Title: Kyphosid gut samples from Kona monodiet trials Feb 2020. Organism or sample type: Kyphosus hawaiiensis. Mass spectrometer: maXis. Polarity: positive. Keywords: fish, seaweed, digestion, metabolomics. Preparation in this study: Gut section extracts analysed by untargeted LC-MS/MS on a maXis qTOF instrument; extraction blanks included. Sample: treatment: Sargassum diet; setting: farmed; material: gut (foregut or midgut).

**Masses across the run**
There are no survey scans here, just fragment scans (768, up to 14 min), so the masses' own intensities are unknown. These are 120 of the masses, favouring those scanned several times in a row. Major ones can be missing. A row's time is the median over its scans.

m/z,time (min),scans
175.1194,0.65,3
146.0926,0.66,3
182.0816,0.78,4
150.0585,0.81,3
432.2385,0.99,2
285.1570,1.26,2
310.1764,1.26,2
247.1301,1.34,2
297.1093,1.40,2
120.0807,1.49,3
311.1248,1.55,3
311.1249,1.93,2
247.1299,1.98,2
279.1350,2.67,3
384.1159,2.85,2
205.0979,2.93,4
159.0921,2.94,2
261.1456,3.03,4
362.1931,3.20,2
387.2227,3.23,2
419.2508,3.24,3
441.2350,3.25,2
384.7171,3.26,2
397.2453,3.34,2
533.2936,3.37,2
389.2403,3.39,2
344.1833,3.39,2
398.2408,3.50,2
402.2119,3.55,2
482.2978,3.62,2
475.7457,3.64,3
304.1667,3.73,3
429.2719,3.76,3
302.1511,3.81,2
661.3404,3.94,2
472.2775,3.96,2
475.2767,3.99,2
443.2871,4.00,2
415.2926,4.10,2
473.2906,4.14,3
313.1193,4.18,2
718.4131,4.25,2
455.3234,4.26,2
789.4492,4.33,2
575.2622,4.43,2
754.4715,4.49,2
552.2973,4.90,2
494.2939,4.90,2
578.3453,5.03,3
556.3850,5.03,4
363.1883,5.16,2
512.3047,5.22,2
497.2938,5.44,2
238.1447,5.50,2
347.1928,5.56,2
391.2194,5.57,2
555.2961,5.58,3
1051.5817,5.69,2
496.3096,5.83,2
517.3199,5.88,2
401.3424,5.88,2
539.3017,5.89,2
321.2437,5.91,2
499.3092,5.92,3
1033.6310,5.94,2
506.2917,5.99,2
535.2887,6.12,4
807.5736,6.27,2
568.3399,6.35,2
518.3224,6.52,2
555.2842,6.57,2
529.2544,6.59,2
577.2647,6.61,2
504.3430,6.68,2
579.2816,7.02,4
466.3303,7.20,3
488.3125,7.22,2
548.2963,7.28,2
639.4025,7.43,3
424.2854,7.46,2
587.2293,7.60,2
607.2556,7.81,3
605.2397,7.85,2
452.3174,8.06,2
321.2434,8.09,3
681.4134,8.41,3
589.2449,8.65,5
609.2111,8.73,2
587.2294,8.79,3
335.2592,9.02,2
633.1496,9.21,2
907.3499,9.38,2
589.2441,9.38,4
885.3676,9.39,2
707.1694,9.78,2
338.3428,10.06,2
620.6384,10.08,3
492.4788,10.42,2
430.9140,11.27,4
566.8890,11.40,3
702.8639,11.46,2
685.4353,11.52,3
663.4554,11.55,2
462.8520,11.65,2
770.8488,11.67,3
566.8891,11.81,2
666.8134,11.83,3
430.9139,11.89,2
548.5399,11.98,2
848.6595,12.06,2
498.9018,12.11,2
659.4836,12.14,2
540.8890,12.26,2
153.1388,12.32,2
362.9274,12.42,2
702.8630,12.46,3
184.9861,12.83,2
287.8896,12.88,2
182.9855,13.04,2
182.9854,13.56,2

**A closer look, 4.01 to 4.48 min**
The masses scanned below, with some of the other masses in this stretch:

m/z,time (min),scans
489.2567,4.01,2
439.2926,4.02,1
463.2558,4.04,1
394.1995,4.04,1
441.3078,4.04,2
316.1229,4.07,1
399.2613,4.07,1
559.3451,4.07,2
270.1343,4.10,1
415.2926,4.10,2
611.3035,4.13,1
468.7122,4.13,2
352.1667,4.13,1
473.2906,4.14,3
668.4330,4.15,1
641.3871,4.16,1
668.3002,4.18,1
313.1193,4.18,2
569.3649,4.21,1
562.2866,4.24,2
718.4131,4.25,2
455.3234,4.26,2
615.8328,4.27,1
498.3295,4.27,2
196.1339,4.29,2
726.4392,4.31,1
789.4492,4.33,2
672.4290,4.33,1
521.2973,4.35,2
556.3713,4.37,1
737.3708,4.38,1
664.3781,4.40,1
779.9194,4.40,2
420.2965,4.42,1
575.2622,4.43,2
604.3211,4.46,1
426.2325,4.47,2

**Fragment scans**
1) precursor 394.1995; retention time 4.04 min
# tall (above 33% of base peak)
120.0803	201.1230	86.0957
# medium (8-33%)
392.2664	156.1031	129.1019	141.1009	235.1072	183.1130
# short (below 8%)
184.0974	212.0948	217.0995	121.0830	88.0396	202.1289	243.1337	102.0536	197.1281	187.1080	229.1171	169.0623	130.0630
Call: Tentatively Leu-Asp-Phe, CC(C)CC(N)C(=O)NC(CC(=O)O)C(=O)NC(Cc1ccccc1)C(=O)O or a related isomer (C19H27N3O6, [M+H]+). (p = 0.51).
Peak assignments: 86.0957 C5H12N+; 88.0396 C3H6NO2+; 120.0803 C8H10N+; 129.1019 C6H13N2O+; 183.1130 C9H15N2O2+; 184.0974 C9H14NO3+; 187.1080 C8H15N2O3+; 197.1281 C10H17N2O2+; 201.1230 C9H17N2O3+; 229.1171 C10H17N2O4+; 235.1072 C12H15N2O3+; 243.1337 C11H19N2O4+

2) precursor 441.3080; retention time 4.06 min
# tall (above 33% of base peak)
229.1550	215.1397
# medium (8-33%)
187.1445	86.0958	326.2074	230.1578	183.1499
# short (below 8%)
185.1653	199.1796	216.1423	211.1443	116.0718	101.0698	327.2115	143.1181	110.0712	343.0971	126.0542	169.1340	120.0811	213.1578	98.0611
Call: C22H41N4O5+; most likely C22H40N4O5 as [M+H]+. No structure assigned. (p = 0.97).
Peak assignments: 86.0958 C5H12N+; 183.1499 C10H19N2O+; 185.1653 C10H21N2O+; 187.1445 C9H19N2O2+; 199.1796 C11H23N2O+; 211.1443 C11H19N2O2+; 215.1397 C10H19N2O3+; 229.1550 C11H21N2O3+; 326.2074 C16H28N3O4+

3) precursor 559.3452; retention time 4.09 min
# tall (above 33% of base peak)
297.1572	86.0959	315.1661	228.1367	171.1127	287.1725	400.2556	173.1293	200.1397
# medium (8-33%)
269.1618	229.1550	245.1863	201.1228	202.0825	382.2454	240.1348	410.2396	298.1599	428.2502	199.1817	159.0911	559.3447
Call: C25H47N6O8+; most likely C25H46N6O8 as [M+H]+. No structure assigned. (p = 0.95).
Peak assignments: 86.0959 C5H12N+; 159.0911 C10H11N2+; 171.1127 C8H15N2O2+; 173.1293 C8H17N2O2+; 200.1397 C9H18N3O2+; 201.1228 C9H17N2O3+; 202.0825 C7H12N3O4+; 229.1550 C11H21N2O3+; 240.1348 C11H18N3O3+; 245.1863 C12H25N2O3+; 269.1618 C12H21N4O3+; 315.1661 C13H23N4O5+; 400.2556 C18H34N5O5+; 410.2396 C19H32N5O5+; 428.2502 C19H34N5O6+; 559.3447 C25H47N6O8+ precursor

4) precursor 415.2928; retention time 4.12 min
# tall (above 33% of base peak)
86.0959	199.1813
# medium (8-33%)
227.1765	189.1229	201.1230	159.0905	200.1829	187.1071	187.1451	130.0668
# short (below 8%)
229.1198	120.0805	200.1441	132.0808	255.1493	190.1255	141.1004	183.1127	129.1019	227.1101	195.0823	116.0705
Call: C20H39N4O5+; most likely C20H38N4O5 as [M+H]+. No structure assigned. (p = 0.96). Class: Polypeptides.
Peak assignments: 86.0959 C5H12N+; 120.0805 C8H10N+; 129.1019 C6H13N2O+; 132.0808 C9H10N+; 183.1127 C9H15N2O2+; 187.1071 C8H15N2O3+; 187.1451 C9H19N2O2+; 189.1229 C8H17N2O3+; 199.1813 C11H23N2O+; 200.1441 C14H18N+; 201.1230 C9H17N2O3+; 227.1765 C12H23N2O2+

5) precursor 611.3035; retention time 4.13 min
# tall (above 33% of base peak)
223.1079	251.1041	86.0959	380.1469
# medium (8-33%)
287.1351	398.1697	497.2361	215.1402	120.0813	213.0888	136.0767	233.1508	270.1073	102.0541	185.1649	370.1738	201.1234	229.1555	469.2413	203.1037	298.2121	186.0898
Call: Fragments with one fitting formula: 120.0813 C8H10N+, 102.0541 C4H8NO2+, 86.0959 C5H12N+.

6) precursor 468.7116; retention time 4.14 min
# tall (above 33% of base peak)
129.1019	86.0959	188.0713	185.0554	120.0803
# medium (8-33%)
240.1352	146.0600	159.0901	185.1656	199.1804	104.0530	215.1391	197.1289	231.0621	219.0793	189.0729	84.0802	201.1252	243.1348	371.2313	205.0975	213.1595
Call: Fragments with one fitting formula: 120.0803 C8H10N+, 86.0959 C5H12N+, 84.0802 C5H10N+.

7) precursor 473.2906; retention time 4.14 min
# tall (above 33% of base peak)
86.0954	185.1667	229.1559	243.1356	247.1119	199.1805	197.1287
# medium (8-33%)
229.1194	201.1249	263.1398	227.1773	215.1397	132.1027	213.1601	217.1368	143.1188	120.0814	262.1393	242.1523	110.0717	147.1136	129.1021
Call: Fragments with one fitting formula: 143.1188 C7H15N2O+, 132.1027 C6H14NO2+, 120.0814 C8H10N+, 86.0954 C5H12N+.

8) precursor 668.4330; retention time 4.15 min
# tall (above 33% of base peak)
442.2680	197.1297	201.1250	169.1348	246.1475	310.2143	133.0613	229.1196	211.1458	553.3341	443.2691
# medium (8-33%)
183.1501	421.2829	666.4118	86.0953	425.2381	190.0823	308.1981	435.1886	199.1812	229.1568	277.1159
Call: No annotation.

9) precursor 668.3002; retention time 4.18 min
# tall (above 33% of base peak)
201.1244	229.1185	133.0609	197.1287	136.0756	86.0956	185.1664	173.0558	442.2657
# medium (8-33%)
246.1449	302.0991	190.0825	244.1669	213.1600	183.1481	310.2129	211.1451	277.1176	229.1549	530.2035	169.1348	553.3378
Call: Fragments with one fitting formula: 86.0956 C5H12N+.

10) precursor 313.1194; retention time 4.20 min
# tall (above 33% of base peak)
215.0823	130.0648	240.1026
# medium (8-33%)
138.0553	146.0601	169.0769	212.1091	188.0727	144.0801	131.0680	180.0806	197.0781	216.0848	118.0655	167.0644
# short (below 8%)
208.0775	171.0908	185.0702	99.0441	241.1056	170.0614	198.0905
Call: C17H17N2O4+; most likely C17H16N2O4 as [M+H]+. No structure assigned. (p = 0.94).
Peak assignments: 99.0441 C5H7O2+; 118.0655 C8H8N+; 130.0648 C9H8N+; 138.0553 C7H8NO2+; 144.0801 C10H10N+; 146.0601 C9H8NO+; 169.0769 C11H9N2+; 171.0908 C11H11N2+; 180.0806 C13H10N+; 185.0702 C11H9N2O+; 198.0905 C13H12NO+; 215.0823 C12H11N2O2+ (loss of C5H6O2); 240.1026 C15H14NO2+ (loss of C2H3NO2)

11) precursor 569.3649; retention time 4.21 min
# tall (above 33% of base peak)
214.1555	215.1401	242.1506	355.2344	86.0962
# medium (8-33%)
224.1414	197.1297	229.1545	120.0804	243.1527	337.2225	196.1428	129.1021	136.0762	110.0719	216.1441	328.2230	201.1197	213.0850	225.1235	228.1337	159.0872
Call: C27H49N6O7+; most likely C27H48N6O7 as [M+H]+. No structure assigned. (p = 0.74).
Peak assignments: 86.0962 C5H12N+; 110.0719 C5H8N3+; 120.0804 C8H10N+; 129.1021 C6H13N2O+; 136.0762 C8H10NO+; 159.0872 C5H11N4O2+; 196.1428 C8H16N6+•; 214.1555 C10H20N3O2+; 215.1401 C10H19N2O3+; 224.1414 C13H20O3+•; 225.1235 C11H17N2O3+; 228.1337 C10H18N3O3+; 229.1545 C11H21N2O3+; 242.1506 C11H20N3O3+; 328.2230 C16H30N3O4+; 355.2344 C17H31N4O4+

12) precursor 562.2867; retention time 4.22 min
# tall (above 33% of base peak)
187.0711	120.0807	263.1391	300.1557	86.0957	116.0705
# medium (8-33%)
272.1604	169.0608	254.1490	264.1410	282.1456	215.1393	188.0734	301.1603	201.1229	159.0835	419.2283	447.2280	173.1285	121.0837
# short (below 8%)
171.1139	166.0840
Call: C27H40N5O8+; most likely C27H39N5O8 as [M+H]+. No structure assigned. (p = 0.99).
Candidates for C27H39N5O8 [M+H]+, with the chance of each: CC(C)CC(NC(=O)CNC(=O)C(N)CCC(=O)O)C(=O)NC(Cc1ccccc1)C(=O)N1CCCC1C(=O)O (in silico): 0.10; CCC(C)C(NC(=O)CNC(=O)C(N)CCC(=O)O)C(=O)NC(Cc1ccccc1)C(=O)N1CCCC1C(=O)O (in silico): 0.05; something else: 0.85
Peak assignments: 86.0957 C5H12N+; 116.0705 C5H10NO2+; 120.0807 C8H10N+; 169.0608 C7H9N2O3+; 173.1285 C8H17N2O2+; 187.0711 C7H11N2O4+; 201.1229 C9H17N2O3+; 215.1393 C10H19N2O3+; 254.1490 C12H20N3O3+; 263.1391 C14H19N2O3+; 272.1604 C12H22N3O4+; 282.1456 C13H20N3O4+; 300.1557 C13H22N3O5+; 419.2283 C21H31N4O5+; 447.2280 C25H29N5O3+•

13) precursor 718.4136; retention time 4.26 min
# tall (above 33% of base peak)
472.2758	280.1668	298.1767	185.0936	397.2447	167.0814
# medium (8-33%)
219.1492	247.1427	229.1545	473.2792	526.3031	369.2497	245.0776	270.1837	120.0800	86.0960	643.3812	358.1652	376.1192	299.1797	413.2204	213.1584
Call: C35H56N7O9+; most likely C35H55N7O9 as [M+H]+. No structure assigned. (p = 0.94). Class: Polypeptides.
Candidates for C35H55N7O9 [M+H]+, with the chance of each: CC(C)CC(NC(=O)C(CO)NC(=O)C1CCCN1C(=O)C(Cc1ccccc1)NC(=O)C(N)C(C)C)C(=O)NC(C(=O)NCC(=O)O)C(C)C (in silico): 0.14; something else: 0.86
Peak assignments: 86.0960 C5H12N+; 120.0800 C8H10N+; 167.0814 C8H11N2O2+; 185.0936 C11H11N3+•; 219.1492 C13H19N2O+; 229.1545 C11H21N2O3+; 472.2758 C21H38N5O7+; 643.3812 C33H51N6O7+ (loss of C2H5NO2)

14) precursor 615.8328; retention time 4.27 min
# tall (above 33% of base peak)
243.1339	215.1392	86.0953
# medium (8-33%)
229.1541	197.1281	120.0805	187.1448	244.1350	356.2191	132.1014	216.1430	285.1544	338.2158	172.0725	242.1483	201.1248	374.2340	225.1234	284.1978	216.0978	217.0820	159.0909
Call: Fragments with one fitting formula: 159.0909 C10H11N2+, 120.0805 C8H10N+.

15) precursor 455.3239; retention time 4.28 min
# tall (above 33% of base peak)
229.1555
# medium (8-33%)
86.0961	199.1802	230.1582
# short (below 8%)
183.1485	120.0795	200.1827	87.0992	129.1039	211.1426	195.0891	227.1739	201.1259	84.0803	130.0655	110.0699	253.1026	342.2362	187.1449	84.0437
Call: The ion is C23H43N4O5+. (p = 1.00). Class: Polypeptides.
Peak assignments: 86.0961 C5H12N+; 183.1485 C10H19N2O+; 199.1802 C11H23N2O+; 229.1555 C11H21N2O3+

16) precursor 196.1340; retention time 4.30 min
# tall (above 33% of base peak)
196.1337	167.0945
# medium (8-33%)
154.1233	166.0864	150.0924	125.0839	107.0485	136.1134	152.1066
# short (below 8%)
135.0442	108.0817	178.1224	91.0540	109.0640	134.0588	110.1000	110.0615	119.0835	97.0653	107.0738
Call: The ion is C11H18NO2+. (p = 0.99).
Peak assignments: 91.0540 C7H7+; 97.0653 C6H9O+ (loss of C5H9NO); 107.0485 C7H7O+ (loss of C4H11NO); 107.0738 C7H9N+•; 108.0817 C7H10N+ (loss of C4H8O2); 109.0640 C7H9O+ (loss of C4H9NO); 152.1066 C9H14NO+ (loss of C2H4O); 154.1233 C9H16NO+ (loss of C2H2O); 166.0864 C9H12NO2+ (loss of C2H6); 167.0945 C9H13NO2+•; 178.1224 C11H16NO+ (loss of H2O); 196.1337 C11H18NO2+ precursor

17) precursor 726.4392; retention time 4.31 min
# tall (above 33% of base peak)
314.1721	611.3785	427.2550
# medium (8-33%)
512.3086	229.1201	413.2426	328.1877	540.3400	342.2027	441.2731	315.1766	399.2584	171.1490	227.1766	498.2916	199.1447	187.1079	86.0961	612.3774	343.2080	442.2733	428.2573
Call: Fragments with one fitting formula: 86.0961 C5H12N+.

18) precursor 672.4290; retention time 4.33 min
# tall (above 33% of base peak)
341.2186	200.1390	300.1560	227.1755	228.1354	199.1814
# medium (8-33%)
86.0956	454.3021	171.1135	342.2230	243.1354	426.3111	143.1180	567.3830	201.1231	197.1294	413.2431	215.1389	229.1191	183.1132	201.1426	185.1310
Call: Fragments with one fitting formula: 143.1180 C7H15N2O+, 86.0956 C5H12N+.

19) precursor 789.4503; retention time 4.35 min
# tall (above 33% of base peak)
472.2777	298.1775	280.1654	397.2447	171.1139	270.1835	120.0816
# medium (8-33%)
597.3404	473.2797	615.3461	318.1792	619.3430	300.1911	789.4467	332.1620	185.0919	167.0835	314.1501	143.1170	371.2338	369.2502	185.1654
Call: C38H61N8O10+; most likely C38H60N8O10 as [M+H]+. No structure assigned. (p = 0.92). Class: Polypeptides.
Peak assignments: 120.0816 C8H10N+; 143.1170 C7H15N2O+; 185.0919 C8H13N2O3+; 185.1654 C10H21N2O+; 280.1654 C14H22N3O3+; 300.1911 C14H26N3O4+; 314.1501 C17H20N3O3+; 789.4467 C38H61N8O10+ precursor

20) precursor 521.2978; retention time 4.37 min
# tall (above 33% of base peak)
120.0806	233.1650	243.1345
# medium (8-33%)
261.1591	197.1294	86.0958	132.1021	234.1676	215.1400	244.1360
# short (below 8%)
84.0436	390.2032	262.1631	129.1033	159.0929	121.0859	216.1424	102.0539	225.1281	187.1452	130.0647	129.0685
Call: C26H41N4O7+; most likely C26H40N4O7 as [M+H]+. No structure assigned. (p = 0.96).
Peak assignments: 84.0436 C4H6NO+; 86.0958 C5H12N+; 120.0806 C8H10N+; 132.1021 C6H14NO2+; 197.1294 C10H17N2O2+; 215.1400 C10H19N2O3+; 225.1281 C16H17O+; 233.1650 C14H21N2O+; 243.1345 C11H19N2O4+; 261.1591 C15H21N2O2+; 390.2032 C20H28N3O5+

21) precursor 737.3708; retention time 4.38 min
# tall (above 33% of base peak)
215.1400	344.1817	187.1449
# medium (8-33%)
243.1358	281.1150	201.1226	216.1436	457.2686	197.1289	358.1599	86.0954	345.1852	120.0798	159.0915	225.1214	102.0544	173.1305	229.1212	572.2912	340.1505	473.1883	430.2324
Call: Fragments with one fitting formula: 159.0915 C10H11N2+, 102.0544 C4H8NO2+.

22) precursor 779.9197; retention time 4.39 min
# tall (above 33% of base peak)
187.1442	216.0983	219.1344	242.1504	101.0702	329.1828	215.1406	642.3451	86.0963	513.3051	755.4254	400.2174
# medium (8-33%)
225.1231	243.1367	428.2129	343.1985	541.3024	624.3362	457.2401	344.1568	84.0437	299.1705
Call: Fragments with one fitting formula: 101.0702 C4H9N2O+, 86.0963 C5H12N+, 84.0437 C4H6NO+.

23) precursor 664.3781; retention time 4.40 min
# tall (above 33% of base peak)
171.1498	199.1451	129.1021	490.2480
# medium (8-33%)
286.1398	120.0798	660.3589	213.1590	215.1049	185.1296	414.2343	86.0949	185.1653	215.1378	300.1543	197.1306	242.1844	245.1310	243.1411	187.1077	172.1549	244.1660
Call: Fragments with one fitting formula: 171.1498 C9H19N2O+.

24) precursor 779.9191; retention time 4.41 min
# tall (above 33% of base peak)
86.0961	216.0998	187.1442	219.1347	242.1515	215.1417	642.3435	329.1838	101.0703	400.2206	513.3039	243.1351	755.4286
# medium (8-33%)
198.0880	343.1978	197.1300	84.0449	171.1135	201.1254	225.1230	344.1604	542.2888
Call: Fragments with one fitting formula: 101.0703 C4H9N2O+, 86.0961 C5H12N+, 84.0449 C4H6NO+.

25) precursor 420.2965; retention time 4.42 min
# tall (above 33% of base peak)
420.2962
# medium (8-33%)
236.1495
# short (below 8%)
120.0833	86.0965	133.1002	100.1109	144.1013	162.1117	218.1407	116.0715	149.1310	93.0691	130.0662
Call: Candidate ion formulas, none certain: C22H46NO2S2+, score 0.19. Fragments with one fitting formula: 116.0715 C5H10NO2+, 93.0691 C7H9+, 86.0965 C5H12N+.

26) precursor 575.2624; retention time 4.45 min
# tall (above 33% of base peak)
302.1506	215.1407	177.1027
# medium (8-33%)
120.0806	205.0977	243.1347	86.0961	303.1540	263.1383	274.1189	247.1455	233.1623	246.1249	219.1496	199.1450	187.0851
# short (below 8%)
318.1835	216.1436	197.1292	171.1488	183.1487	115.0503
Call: C30H35N6O6+; most likely C30H34N6O6 as [M+H]+. No structure assigned. (p = 0.91). Class: Polypeptides. A better scan would help confirm this.
Candidates for C30H34N6O6 [M+H]+, with the chance of each: NC(CO)C(=O)NC(Cc1c[nH]c2ccccc12)C(=O)N1CCCC1C(=O)NC(Cc1c[nH]c2ccccc12)C(=O)O (in silico): 0.16; NC(Cc1c[nH]c2ccccc12)C(=O)NC(CO)C(=O)N1CCCC1C(=O)NC(Cc1c[nH]c2ccccc12)C(=O)O (in silico): 0.04; something else: 0.80
Peak assignments: 86.0961 C5H12N+; 115.0503 C4H7N2O2+; 120.0806 C8H10N+; 171.1488 C9H19N2O+; 177.1027 C10H13N2O+; 183.1487 C10H19N2O+; 197.1292 C10H17N2O2+; 199.1450 C10H19N2O2+; 205.0977 C11H13N2O2+; 215.1407 C13H17N3+•; 219.1496 C13H19N2O+; 247.1455 C14H19N2O2+; 263.1383 C14H19N2O3+; 274.1189 C14H16N3O3+; 302.1506 C16H20N3O3+

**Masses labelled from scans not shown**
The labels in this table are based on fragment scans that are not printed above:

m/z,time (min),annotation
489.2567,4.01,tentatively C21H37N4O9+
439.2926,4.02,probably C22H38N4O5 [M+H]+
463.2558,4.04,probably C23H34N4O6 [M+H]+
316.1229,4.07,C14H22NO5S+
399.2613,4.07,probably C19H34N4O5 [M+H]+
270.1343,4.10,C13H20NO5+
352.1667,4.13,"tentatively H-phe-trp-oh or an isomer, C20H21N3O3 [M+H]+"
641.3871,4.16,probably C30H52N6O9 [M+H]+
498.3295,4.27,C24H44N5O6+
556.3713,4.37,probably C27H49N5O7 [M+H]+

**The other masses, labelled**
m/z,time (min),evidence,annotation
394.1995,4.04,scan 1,"tentatively Leu-Asp-Phe or an isomer, C19H27N3O6 [M+H]+"
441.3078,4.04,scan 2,probably C22H40N4O5 [M+H]+
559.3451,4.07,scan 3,probably C25H46N6O8 [M+H]+
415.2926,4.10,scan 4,probably C20H38N4O5 [M+H]+
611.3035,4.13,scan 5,not assigned
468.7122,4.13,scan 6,not assigned
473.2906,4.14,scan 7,not assigned
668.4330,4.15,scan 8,not assigned
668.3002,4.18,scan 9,not assigned
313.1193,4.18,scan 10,probably C17H16N2O4 [M+H]+
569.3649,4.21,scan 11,probably C27H48N6O7 [M+H]+
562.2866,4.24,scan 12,probably C27H39N5O8 [M+H]+
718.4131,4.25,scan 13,probably C35H55N7O9 [M+H]+
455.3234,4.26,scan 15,C23H43N4O5+
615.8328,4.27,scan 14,not assigned
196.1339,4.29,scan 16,C11H18NO2+
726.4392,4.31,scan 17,not assigned
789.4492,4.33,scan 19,probably C38H60N8O10 [M+H]+
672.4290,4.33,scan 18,not assigned
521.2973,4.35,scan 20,probably C26H40N4O7 [M+H]+
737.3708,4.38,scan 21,not assigned
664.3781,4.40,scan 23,not assigned
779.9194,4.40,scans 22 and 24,not assigned
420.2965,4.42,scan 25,not assigned
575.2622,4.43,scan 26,probably C30H34N6O6 [M+H]+
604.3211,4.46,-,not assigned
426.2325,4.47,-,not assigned